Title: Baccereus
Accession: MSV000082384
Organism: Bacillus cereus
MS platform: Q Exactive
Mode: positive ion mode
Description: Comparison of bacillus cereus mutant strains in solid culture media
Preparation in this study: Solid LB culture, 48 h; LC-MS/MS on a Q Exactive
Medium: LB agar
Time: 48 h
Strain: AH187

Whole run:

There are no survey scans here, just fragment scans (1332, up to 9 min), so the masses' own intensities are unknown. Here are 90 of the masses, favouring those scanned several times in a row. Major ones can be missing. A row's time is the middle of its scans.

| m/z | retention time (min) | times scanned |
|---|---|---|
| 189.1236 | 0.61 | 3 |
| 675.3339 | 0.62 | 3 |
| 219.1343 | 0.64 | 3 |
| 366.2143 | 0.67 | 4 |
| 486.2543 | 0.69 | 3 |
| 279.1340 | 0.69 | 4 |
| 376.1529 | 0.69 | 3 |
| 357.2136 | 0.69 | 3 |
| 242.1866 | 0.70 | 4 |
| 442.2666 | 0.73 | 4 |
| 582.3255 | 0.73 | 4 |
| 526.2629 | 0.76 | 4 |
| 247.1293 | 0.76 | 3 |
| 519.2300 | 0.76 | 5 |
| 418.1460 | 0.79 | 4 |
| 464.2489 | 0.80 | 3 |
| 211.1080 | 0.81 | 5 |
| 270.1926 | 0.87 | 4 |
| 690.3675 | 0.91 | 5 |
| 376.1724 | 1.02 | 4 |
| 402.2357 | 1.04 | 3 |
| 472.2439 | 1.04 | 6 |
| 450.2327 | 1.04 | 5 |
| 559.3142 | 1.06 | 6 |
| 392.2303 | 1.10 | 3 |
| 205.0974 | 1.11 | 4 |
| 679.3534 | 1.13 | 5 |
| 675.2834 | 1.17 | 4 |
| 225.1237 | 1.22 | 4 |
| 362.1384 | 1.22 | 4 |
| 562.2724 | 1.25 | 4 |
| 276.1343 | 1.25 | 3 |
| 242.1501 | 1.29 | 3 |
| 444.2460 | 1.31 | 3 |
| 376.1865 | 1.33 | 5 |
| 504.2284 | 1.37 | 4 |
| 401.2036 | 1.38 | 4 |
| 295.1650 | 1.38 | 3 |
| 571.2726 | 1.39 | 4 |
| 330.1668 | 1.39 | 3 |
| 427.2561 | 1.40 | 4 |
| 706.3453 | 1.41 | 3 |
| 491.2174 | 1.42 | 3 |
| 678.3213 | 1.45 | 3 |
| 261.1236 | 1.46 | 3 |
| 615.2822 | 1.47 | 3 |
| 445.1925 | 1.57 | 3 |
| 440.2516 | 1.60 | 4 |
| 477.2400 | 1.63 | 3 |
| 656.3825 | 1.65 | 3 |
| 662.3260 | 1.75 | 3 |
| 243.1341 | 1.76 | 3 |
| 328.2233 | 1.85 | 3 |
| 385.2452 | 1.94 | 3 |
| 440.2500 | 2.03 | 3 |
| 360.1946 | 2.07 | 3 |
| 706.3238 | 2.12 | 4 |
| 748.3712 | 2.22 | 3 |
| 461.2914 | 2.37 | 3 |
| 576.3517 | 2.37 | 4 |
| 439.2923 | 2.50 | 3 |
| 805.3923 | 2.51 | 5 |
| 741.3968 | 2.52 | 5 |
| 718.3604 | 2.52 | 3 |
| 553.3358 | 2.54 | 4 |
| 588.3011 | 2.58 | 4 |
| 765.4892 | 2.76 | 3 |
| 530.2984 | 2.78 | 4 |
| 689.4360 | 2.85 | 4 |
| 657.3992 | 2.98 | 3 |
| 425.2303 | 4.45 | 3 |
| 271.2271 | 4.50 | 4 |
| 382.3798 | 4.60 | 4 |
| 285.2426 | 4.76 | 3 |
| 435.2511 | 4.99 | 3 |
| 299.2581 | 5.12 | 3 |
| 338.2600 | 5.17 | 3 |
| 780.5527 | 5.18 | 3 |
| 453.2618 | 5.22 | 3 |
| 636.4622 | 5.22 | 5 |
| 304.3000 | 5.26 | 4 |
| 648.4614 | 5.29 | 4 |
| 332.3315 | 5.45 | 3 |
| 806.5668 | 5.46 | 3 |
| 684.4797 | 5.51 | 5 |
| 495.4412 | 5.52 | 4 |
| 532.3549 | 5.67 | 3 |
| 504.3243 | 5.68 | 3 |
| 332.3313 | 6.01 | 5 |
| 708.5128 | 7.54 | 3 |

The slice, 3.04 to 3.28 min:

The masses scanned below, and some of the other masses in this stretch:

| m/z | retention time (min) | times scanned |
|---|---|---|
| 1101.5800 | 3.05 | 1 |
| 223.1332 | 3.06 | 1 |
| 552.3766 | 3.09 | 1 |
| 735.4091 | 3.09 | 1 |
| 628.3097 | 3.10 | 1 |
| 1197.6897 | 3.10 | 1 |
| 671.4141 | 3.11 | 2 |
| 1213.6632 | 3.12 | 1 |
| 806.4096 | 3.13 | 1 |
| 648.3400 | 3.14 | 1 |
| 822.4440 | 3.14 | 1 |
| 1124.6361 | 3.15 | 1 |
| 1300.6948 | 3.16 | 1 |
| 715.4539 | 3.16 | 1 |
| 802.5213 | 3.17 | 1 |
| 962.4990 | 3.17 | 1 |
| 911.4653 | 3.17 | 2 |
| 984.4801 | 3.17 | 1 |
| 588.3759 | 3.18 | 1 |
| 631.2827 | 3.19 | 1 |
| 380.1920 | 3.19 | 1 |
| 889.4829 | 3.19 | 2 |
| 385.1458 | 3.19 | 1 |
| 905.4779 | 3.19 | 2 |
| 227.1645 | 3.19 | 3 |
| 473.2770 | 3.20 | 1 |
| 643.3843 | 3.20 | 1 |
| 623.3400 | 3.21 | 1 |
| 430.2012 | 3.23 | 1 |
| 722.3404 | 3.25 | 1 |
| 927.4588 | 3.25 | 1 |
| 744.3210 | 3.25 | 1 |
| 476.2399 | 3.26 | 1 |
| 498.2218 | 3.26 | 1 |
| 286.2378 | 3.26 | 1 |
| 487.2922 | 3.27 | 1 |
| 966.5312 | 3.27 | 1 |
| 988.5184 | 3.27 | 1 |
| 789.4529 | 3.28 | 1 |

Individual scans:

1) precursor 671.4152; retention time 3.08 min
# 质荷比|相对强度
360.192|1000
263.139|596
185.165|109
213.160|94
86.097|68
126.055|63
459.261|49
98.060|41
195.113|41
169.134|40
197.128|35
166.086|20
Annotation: Ion C35H55N6O7+, likely [M+H]+ of C35H54N6O7; structure open. Class: Polypeptides.
Peaks: 86.097 C5H12N+ | 98.060 C5H8NO+ | 126.055 C6H8NO2+ | 169.134 C9H17N2O+ | 185.165 C10H21N2O+ | 195.113 C10H15N2O2+ | 213.160 C11H21N2O2+ | 263.139 C14H19N2O3+ | 360.192 C19H26N3O4+ | 459.261 C24H35N4O5+

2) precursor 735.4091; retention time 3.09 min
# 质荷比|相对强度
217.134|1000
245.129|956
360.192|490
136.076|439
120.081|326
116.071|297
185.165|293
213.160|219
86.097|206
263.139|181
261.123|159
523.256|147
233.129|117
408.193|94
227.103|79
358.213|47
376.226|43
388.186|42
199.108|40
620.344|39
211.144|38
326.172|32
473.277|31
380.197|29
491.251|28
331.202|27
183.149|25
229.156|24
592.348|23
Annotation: Tentatively CC(C)CC(N)C(=O)NC(C(=O)NC(Cc1ccc(O)cc1)C(=O)N1CCCC1C(=O)NC(Cc1ccccc1)C(=O)N1CCCC1C(=O)O)C(C)C or a related isomer (C39H54N6O8, [M+H]+). Class: Polypeptides.
Peaks: 86.097 C5H12N+ | 116.071 C5H10NO2+ | 120.081 C8H10N+ | 136.076 C8H10NO+ | 185.165 C10H21N2O+ | 199.108 C9H15N2O3+ | 213.160 C11H21N2O2+ | 217.134 C13H17N2O+ | 227.103 C10H15N2O4+ | 233.129 C13H17N2O2+ | 245.129 C14H17N2O2+ | 261.123 C14H17N2O3+ | 263.139 C14H19N2O3+ | 358.213 C20H28N3O3+ | 360.192 C19H26N3O4+ | 388.186 C20H26N3O5+ | 408.193 C23H26N3O4+ | 523.256 C28H35N4O6+

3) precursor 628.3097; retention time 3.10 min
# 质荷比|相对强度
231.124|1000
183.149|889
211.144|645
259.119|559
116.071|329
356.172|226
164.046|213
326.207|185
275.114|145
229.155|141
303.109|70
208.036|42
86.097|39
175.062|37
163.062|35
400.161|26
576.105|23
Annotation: Ion C30H42N7O8+, likely [M+H]+ of C30H41N7O8; structure open.
Peaks: 116.071 C5H10NO2+ | 164.046 C7H6N3O2+ | 183.149 C10H19N2O+ | 208.036 C8H6N3O4+ | 211.144 C11H19N2O2+ | 229.155 C11H21N2O3+ | 231.124 C12H15N4O+ | 275.114 C13H15N4O3+ | 326.207 C16H28N3O4+

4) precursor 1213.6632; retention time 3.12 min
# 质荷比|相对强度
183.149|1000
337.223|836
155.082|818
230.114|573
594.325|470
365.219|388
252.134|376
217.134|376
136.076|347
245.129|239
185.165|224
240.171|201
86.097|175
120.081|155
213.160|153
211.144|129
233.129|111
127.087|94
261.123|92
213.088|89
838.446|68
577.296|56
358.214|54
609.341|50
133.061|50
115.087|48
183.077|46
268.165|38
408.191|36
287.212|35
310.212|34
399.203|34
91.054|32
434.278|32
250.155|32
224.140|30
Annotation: Tentatively CCC(C)C(NC(=O)C1CCCN1C(=O)CNC(=O)C1CCCN1C(=O)C(Cc1ccccc1)NC(=O)C1CCCN1C(=O)C(Cc1ccc(O)cc1)NC(=O)C(NC(=O)C(N)CC(C)C)C(C)C)C(=O)N1CCCC1C(=O)NC(CC(N)=O)C(=O)O or a related isomer (C61H88N12O14, [M+H]+).
Structure candidates for C61H88N12O14 [M+H]+, most likely first: 0.29 CCC(C)C(NC(=O)C1CCCN1C(=O)CNC(=O)C1CCCN1C(=O)C(Cc1ccccc1)NC(=O)C1CCCN1C(=O)C(Cc1ccc(O)cc1)NC(=O)C(NC(=O)C(N)CC(C)C)C(C)C)C(=O)N1CCCC1C(=O)NC(CC(N)=O)C(=O)O | 0.71 none of these
Peaks: 86.097 C5H12N+ | 115.087 C5H11N2O+ | 120.081 C8H10N+ | 127.087 C6H11N2O+ | 133.061 C4H9N2O3+ | 136.076 C8H10NO+ | 155.082 C7H11N2O2+ | 183.077 C8H11N2O3+ | 183.149 C10H19N2O+ | 185.165 C10H21N2O+ | 211.144 C11H19N2O2+ | 213.160 C11H21N2O2+ | 217.134 C13H17N2O+ | 230.114 C9H16N3O4+ | 233.129 C13H17N2O2+ | 240.171 C12H22N3O2+ | 245.129 C14H17N2O2+ | 252.134 C12H18N3O3+ | 261.123 C14H17N2O3+ | 358.214 C20H28N3O3+

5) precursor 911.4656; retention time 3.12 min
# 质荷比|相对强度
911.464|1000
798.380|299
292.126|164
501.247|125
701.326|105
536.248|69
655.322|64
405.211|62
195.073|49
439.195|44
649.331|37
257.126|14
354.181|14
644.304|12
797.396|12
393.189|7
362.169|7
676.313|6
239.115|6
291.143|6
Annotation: Tentatively CCC(C)C(NC(=O)C1CCCN1C(=O)CNC(=O)C1CCCN1C(=O)C(Cc1ccccc1)NC(=O)C1CCCN1C(=O)C(Cc1ccc(O)cc1)NC(=O)C(N)C(C)C)C(=O)O or a related isomer (C46H64N8O10, [M+Na]+). Class: Carboxylic acids and derivatives.

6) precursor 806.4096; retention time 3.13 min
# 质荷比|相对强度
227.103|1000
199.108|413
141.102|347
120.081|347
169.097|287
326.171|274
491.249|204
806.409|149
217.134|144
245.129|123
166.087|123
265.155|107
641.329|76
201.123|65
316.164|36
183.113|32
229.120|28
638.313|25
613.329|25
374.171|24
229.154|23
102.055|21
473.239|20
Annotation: Tentatively CC(N)C(=O)N1CCCC1C(=O)NC(Cc1ccccc1)C(=O)N1CCCC1C(=O)NC(CCC(=O)O)C(=O)NC(C(=O)NC(Cc1ccccc1)C(=O)O)C(C)C or a related isomer (C41H55N7O10, [M+H]+). Class: Carboxylic acids and derivatives.
Peaks: 120.081 C8H10N+ | 141.102 C7H13N2O+ | 166.087 C9H12NO2+ | 169.097 C8H13N2O2+ | 199.108 C9H15N2O3+ | 201.123 C9H17N2O3+ | 217.134 C13H17N2O+ | 227.103 C10H15N2O4+ | 245.129 C14H17N2O2+ | 265.155 C14H21N2O3+ | 326.171 C15H24N3O5+ | 641.329 C32H45N6O8+ | 806.409 C41H56N7O10+ precursor

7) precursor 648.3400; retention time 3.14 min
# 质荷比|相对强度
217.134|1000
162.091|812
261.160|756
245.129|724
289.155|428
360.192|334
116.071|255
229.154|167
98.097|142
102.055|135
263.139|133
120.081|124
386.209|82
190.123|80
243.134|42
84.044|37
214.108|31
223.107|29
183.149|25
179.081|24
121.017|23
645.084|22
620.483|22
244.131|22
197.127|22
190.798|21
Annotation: Ion C35H46N5O7+, likely [M+H]+ of C35H45N5O7; structure open.
Peaks: 98.097 C6H12N+ | 102.055 C4H8NO2+ | 116.071 C5H10NO2+ | 120.081 C8H10N+ | 162.091 C10H12NO+ | 190.123 C12H16NO+ | 217.134 C13H17N2O+ | 229.154 C11H21N2O3+ | 243.134 C11H19N2O4+ | 245.129 C14H17N2O2+ | 261.160 C15H21N2O2+ | 263.139 C14H19N2O3+ | 289.155 C16H21N2O3+ | 360.192 C19H26N3O4+

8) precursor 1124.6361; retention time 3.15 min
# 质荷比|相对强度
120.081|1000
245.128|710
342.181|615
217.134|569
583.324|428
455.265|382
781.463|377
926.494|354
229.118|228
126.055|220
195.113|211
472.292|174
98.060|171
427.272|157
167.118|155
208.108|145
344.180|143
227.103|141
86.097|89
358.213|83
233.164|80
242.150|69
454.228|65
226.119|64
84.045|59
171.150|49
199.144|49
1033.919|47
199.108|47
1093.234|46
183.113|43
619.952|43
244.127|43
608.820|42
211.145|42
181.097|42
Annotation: Small ions: 126.055 C6H8NO2+, 120.081 C8H10N+, 98.060 C5H8NO+, 86.097 C5H12N+, 84.045 C4H6NO+. Often a marker: 120.081 (phenylalanine immonium); isomers are possible.

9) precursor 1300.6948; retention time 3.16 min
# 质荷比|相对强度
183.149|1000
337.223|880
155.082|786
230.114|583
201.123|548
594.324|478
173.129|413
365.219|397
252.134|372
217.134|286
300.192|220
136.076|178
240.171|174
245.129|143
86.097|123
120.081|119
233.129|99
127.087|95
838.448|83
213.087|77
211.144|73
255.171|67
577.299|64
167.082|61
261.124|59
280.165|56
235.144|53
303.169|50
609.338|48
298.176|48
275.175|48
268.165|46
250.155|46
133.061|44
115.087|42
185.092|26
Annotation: Ion formula probably C64H94N13O16+.
Peaks: 86.097 C5H12N+ | 115.087 C5H11N2O+ | 120.081 C8H10N+ | 127.087 C6H11N2O+ | 133.061 C4H9N2O3+ | 136.076 C8H10NO+ | 155.082 C7H11N2O2+ | 167.082 C8H11N2O2+ | 173.129 C8H17N2O2+ | 183.149 C10H19N2O+ | 201.123 C9H17N2O3+ | 211.144 C11H19N2O2+ | 213.087 C9H13N2O4+ | 217.134 C13H17N2O+ | 230.114 C9H16N3O4+ | 233.129 C13H17N2O2+ | 235.144 C13H19N2O2+ | 240.171 C12H22N3O2+ | 245.129 C14H17N2O2+ | 250.155 C13H20N3O2+ | 252.134 C12H18N3O3+ | 255.171 C13H23N2O3+ | 261.124 C14H17N2O3+ | 268.165 C13H22N3O3+ | 275.175 C16H23N2O2+ | 298.176 C14H24N3O4+ | 300.192 C14H26N3O4+

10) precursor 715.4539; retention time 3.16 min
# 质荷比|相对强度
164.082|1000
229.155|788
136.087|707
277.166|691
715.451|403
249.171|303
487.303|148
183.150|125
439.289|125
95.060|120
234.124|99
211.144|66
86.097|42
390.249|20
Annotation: Small ions: 136.087 C7H10N3+, 95.060 C5H7N2+.

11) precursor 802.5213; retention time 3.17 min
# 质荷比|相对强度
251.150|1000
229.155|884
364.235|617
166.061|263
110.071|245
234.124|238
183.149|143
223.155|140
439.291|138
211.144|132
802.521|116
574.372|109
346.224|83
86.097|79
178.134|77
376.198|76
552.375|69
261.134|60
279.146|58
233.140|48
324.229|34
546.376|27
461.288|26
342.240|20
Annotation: Tentatively CC(C)CC(N)C(=O)NC(Cc1cnc[nH]1)C(=O)NC(CC(C)C)C(=O)N1CCCC1C(=O)NC(CC(C)C)C(=O)N1CCCC1C(=O)NC(CC(C)C)C(=O)O or a related isomer (C40H67N9O8, [M+H]+). Class: Polypeptides.
Peaks: 86.097 C5H12N+ | 110.071 C5H8N3+ | 166.061 C7H8N3O2+ | 178.134 C10H16N3+ | 183.149 C10H19N2O+ | 211.144 C11H19N2O2+ | 223.155 C11H19N4O+ | 229.155 C11H21N2O3+ | 234.124 C12H16N3O2+ | 279.146 C13H19N4O3+ | 346.224 C18H28N5O2+ | 574.372 C29H48N7O5+ | 802.521 C40H68N9O8+ precursor

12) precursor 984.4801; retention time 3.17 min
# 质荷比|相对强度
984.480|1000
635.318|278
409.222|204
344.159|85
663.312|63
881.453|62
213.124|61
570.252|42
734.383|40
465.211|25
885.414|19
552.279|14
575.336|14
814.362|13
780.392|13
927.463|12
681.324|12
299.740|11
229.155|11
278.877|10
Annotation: Ion formula probably C48H67N9NaO12+. Class: Carboxylic acids and derivatives.
Peaks: 213.124 C10H17N2O3+ | 814.362 C41H53N5NaO11+ | 984.480 C48H67N9NaO12+ precursor

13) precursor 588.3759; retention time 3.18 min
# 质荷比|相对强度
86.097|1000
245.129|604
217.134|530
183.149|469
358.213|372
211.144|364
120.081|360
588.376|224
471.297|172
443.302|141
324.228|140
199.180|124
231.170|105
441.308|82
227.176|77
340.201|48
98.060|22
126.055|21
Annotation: Tentatively CCC(C)C(NC(=O)C1CCCN1C(=O)C(N)Cc1ccccc1)C(=O)NC(CC(C)C)C(=O)NC(C(=O)O)C(C)C or a related isomer (C31H49N5O6, [M+H]+). Class: Polypeptides.
Peaks: 86.097 C5H12N+ | 120.081 C8H10N+ | 183.149 C10H19N2O+ | 199.180 C11H23N2O+ | 211.144 C11H19N2O2+ | 217.134 C13H17N2O+ | 227.176 C12H23N2O2+ | 231.170 C11H23N2O3+ | 245.129 C14H17N2O2+ | 324.228 C17H30N3O3+ | 340.201 C20H26N3O2+ | 358.213 C20H28N3O3+ | 441.308 C22H41N4O5+ | 443.302 C25H39N4O3+ | 471.297 C26H39N4O4+ | 588.376 C31H50N5O6+ precursor

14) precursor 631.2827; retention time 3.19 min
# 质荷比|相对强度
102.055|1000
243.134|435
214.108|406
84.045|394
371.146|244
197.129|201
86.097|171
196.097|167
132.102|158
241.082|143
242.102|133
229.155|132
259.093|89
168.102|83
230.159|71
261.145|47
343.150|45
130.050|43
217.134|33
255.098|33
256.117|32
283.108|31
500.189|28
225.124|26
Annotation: Ion C27H43N4O13+, likely [M+H]+ of C27H42N4O13; structure open. Class: Carboxylic acids and derivatives.
Structure candidates for C27H42N4O13 [M+H]+, most likely first: 0.10 CC(C)CC(NC(=O)C(CCC(=O)O)NC(=O)C(CCC(=O)O)NC(=O)C(CC(C)C)NC(=O)C(=O)CCC(=O)O)C(=O)O (in silico) | 0.03 CCC(C)C(NC(=O)C(CCC(=O)O)NC(=O)C(CCC(=O)O)NC(=O)C(CC(C)C)NC(=O)C(=O)CCC(=O)O)C(=O)O (in silico) | 0.87 none of these
Peaks: 84.045 C4H6NO+ | 86.097 C5H12N+ | 102.055 C4H8NO2+ | 130.050 C5H8NO3+ | 132.102 C6H14NO2+ | 168.102 C9H14NO2+ | 196.097 C10H14NO3+ | 197.129 C10H17N2O2+ | 214.108 C10H16NO4+ | 229.155 C11H21N2O3+ | 241.082 C10H13N2O5+ | 242.102 C11H16NO5+ | 243.134 C11H19N2O4+ | 259.093 C10H15N2O6+ | 261.145 C11H21N2O5+ | 343.150 C15H23N2O7+ | 371.146 C16H23N2O8+

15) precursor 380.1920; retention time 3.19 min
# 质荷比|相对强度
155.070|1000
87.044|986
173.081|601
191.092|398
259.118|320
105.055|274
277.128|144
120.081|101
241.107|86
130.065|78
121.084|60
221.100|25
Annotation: Likely CC(O)CC(=O)OC(C)CC(=O)OC(C)CC(=O)OC(C)CC(=O)O (C16H26O9, [M+NH4]+). Class: Carboxylic acids and derivatives.
Structure candidates for C16H26O9 [M+NH4]+, most likely first: 0.71 CC(O)CC(=O)OC(C)CC(=O)OC(C)CC(=O)OC(C)CC(=O)O | 0.29 none of these
Peaks: 87.044 C4H7O2+ | 105.055 C4H9O3+ | 155.070 C8H11O3+ | 173.081 C8H13O4+ | 191.092 C8H15O5+ | 259.118 C12H19O6+ | 277.128 C12H21O7+

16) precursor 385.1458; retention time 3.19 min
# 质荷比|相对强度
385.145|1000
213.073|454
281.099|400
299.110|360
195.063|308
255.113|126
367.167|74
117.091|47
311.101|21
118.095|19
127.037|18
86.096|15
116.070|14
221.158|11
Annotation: Appears at about the same time as scan 15, and together they fit one molecule, C16H26O9, as [M+NH4]+ there and [M+Na]+ here. Likely CC(O)CC(=O)OC(C)CC(=O)OC(C)CC(=O)OC(C)CC(=O)O (C16H26O9, [M+Na]+). Class: Carboxylic acids and derivatives.
Structure candidates for C16H26O9 [M+Na]+, most likely first: 0.77 CC(O)CC(=O)OC(C)CC(=O)OC(C)CC(=O)OC(C)CC(=O)O | 0.23 none of these
Peaks: 117.091 C6H13O2+ | 127.037 C4H8NaO3+ | 195.063 C8H12NaO4+ | 213.073 C8H14NaO5+ | 281.099 C12H18NaO6+ | 299.110 C12H20NaO7+ (loss of C4H6O2) | 385.145 C16H26NaO9+ precursor

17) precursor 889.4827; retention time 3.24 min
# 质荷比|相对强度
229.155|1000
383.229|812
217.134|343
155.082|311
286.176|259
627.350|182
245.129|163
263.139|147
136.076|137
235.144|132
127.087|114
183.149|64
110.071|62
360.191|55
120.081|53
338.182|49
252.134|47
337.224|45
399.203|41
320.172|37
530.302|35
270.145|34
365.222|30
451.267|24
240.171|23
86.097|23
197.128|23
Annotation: Comes out with scan 5, and together they fit one molecule, C46H64N8O10, as [M+Na]+ there and [M+H]+ here. Tentatively CCC(C)C(NC(=O)C1CCCN1C(=O)CNC(=O)C1CCCN1C(=O)C(Cc1ccccc1)NC(=O)C1CCCN1C(=O)C(Cc1ccc(O)cc1)NC(=O)C(N)C(C)C)C(=O)O or a related isomer (C46H64N8O10, [M+H]+). Class: Carboxylic acids and derivatives.
Structure candidates for C46H64N8O10 [M+H]+, most likely first: 0.37 CCC(C)C(NC(=O)C1CCCN1C(=O)CNC(=O)C1CCCN1C(=O)C(Cc1ccccc1)NC(=O)C1CCCN1C(=O)C(Cc1ccc(O)cc1)NC(=O)C(N)C(C)C)C(=O)O | 0.03 CCC(C)C(NC(=O)C1CCCN1C(=O)CNC(=O)C1CCCN1C(=O)C(Cc1ccccc1)NC(=O)C1CCCN1C(=O)C(NC(=O)C(N)Cc1ccc(O)cc1)C(C)C)C(=O)O (in silico) | 0.60 none of these
Peaks: 110.071 C5H8N3+ | 120.081 C8H10N+ | 127.087 C6H11N2O+ | 136.076 C8H10NO+ | 155.082 C7H11N2O2+ | 183.149 C10H19N2O+ | 217.134 C13H17N2O+ | 229.155 C11H21N2O3+ | 235.144 C13H19N2O2+ | 245.129 C14H17N2O2+ | 252.134 C12H18N3O3+ | 263.139 C14H19N2O3+ | 286.176 C13H24N3O4+

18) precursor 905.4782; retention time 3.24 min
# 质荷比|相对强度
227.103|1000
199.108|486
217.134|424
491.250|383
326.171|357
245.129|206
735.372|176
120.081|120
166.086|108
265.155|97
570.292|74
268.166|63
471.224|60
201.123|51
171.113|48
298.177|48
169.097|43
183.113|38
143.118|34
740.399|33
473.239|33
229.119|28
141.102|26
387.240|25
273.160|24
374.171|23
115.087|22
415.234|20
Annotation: Tentatively CC(NC(=O)C(N)C(C)C)C(=O)N1CCCC1C(=O)NC(Cc1ccccc1)C(=O)N1CCCC1C(=O)NC(CCC(=O)O)C(=O)NC(C(=O)NC(Cc1ccccc1)C(=O)O)C(C)C or a related isomer (C46H64N8O11, [M+H]+). Class: Carboxylic acids and derivatives.
Structure candidates for C46H64N8O11 [M+H]+, most likely first: 0.24 CC(NC(=O)C(N)C(C)C)C(=O)N1CCCC1C(=O)NC(Cc1ccccc1)C(=O)N1CCCC1C(=O)NC(CCC(=O)O)C(=O)NC(C(=O)NC(Cc1ccccc1)C(=O)O)C(C)C | 0.76 none of these
Peaks: 120.081 C8H10N+ | 166.086 C9H12NO2+ | 169.097 C8H13N2O2+ | 171.113 C8H15N2O2+ | 199.108 C9H15N2O3+ | 201.123 C9H17N2O3+ | 217.134 C13H17N2O+ | 227.103 C10H15N2O4+ | 245.129 C14H17N2O2+ | 265.155 C14H21N2O3+ | 268.166 C13H22N3O3+ | 326.171 C15H24N3O5+

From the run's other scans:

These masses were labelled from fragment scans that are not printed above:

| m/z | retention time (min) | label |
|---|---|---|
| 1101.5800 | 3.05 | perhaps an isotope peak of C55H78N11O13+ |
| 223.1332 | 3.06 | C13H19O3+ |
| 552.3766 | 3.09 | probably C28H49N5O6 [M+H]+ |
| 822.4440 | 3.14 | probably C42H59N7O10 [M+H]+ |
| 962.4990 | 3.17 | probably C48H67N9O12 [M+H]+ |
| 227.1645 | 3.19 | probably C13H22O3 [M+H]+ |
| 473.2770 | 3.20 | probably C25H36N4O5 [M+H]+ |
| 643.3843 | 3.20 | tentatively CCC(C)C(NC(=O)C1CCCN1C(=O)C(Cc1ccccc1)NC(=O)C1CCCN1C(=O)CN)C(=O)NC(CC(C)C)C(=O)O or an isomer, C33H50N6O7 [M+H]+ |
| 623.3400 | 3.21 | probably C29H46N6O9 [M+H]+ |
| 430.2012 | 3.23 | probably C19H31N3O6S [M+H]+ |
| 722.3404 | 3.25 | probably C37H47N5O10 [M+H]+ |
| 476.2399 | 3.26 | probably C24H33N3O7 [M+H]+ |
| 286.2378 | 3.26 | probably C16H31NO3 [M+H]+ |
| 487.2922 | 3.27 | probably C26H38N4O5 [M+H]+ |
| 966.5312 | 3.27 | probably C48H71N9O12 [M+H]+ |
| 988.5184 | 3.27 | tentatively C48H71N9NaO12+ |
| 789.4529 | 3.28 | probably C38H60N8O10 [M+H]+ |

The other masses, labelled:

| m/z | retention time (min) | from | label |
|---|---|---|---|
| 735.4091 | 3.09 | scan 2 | tentatively CC(C)CC(N)C(=O)NC(C(=O)NC(Cc1ccc(O)cc1)C(=O)N1CCCC1C(=O)NC(Cc1ccccc1)C(=O)N1CCCC1C(=O)O)C(C)C or an isomer, C39H54N6O8 [M+H]+ |
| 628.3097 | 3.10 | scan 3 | probably C30H41N7O8 [M+H]+ |
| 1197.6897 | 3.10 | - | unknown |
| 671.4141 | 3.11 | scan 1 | probably C35H54N6O7 [M+H]+ |
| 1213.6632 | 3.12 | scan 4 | tentatively CCC(C)C(NC(=O)C1CCCN1C(=O)CNC(=O)C1CCCN1C(=O)C(Cc1ccccc1)NC(=O)C1CCCN1C(=O)C(Cc1ccc(O)cc1)NC(=O)C(NC(=O)C(N)CC(C)C)C(C)C)C(=O)N1CCCC1C(=O)NC(CC(N)=O)C(=O)O or an isomer, C61H88N12O14 [M+H]+ |
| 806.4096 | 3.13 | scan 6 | tentatively CC(N)C(=O)N1CCCC1C(=O)NC(Cc1ccccc1)C(=O)N1CCCC1C(=O)NC(CCC(=O)O)C(=O)NC(C(=O)NC(Cc1ccccc1)C(=O)O)C(C)C or an isomer, C41H55N7O10 [M+H]+ |
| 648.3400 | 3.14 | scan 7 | probably C35H45N5O7 [M+H]+ |
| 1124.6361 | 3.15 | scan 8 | unknown |
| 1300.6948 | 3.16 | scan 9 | tentatively C64H94N13O16+ |
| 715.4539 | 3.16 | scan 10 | unknown |
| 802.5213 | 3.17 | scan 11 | tentatively CC(C)CC(N)C(=O)NC(Cc1cnc[nH]1)C(=O)NC(CC(C)C)C(=O)N1CCCC1C(=O)NC(CC(C)C)C(=O)N1CCCC1C(=O)NC(CC(C)C)C(=O)O or an isomer, C40H67N9O8 [M+H]+ |
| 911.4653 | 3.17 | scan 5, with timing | probably [M+Na]+ of the molecule that gives 889.4829 (C46H64N8O10) |
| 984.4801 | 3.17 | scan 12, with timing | probably [M+Na]+ of the molecule that gives 962.4990 (C48H67N9O12) |
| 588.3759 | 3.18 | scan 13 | tentatively CCC(C)C(NC(=O)C1CCCN1C(=O)C(N)Cc1ccccc1)C(=O)NC(CC(C)C)C(=O)NC(C(=O)O)C(C)C or an isomer, C31H49N5O6 [M+H]+ |
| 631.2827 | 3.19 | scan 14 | probably C27H42N4O13 [M+H]+ |
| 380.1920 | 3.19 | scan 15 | likely CC(O)CC(=O)OC(C)CC(=O)OC(C)CC(=O)OC(C)CC(=O)O, C16H26O9 [M+NH4]+ |
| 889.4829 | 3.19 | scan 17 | tentatively CCC(C)C(NC(=O)C1CCCN1C(=O)CNC(=O)C1CCCN1C(=O)C(Cc1ccccc1)NC(=O)C1CCCN1C(=O)C(Cc1ccc(O)cc1)NC(=O)C(N)C(C)C)C(=O)O or an isomer, C46H64N8O10 [M+H]+ |
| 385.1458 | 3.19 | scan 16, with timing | probably [M+Na]+ of the molecule that gives 380.1920 (C16H26O9) |
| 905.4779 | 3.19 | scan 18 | tentatively CC(NC(=O)C(N)C(C)C)C(=O)N1CCCC1C(=O)NC(Cc1ccccc1)C(=O)N1CCCC1C(=O)NC(CCC(=O)O)C(=O)NC(C(=O)NC(Cc1ccccc1)C(=O)O)C(C)C or an isomer, C46H64N8O11 [M+H]+ |
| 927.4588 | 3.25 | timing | probably [M+Na]+ of the molecule that gives 905.4779 (C46H64N8O11) |
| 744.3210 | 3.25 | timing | probably [M+Na]+ of the molecule that gives 722.3404 (C37H47N5O10) |
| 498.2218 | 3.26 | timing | probably [M+Na]+ of the molecule that gives 476.2399 (C24H33N3O7) |

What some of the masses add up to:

- At 3.17 min, 2 masses probably come from one molecule, C48H67N9O12: 962.4990 [M+H]+ and 984.4801 [M+Na]+.
- At 3.19 min, 2 masses probably come from one molecule, likely CC(O)CC(=O)OC(C)CC(=O)OC(C)CC(=O)OC(C)CC(=O)O (C16H26O9): 380.1920 [M+NH4]+ and 385.1458 [M+Na]+.
- At 3.19 min, 2 masses probably come from one molecule, tentatively CCC(C)C(NC(=O)C1CCCN1C(=O)CNC(=O)C1CCCN1C(=O)C(Cc1ccccc1)NC(=O)C1CCCN1C(=O)C(Cc1ccc(O)cc1)NC(=O)C(N)C(C)C)C(=O)O or an isomer (C46H64N8O10): 889.4829 [M+H]+ and 911.4653 [M+Na]+.
- At 3.19 min, 2 masses probably come from one molecule, tentatively CC(NC(=O)C(N)C(C)C)C(=O)N1CCCC1C(=O)NC(Cc1ccccc1)C(=O)N1CCCC1C(=O)NC(CCC(=O)O)C(=O)NC(C(=O)NC(Cc1ccccc1)C(=O)O)C(C)C or an isomer (C46H64N8O11): 905.4779 [M+H]+ and 927.4588 [M+Na]+.
- At 3.25 min, 2 masses probably come from one molecule, C37H47N5O10: 722.3404 [M+H]+ and 744.3210 [M+Na]+.
- At 3.26 min, 2 masses probably come from one molecule, C24H33N3O7: 476.2399 [M+H]+ and 498.2218 [M+Na]+.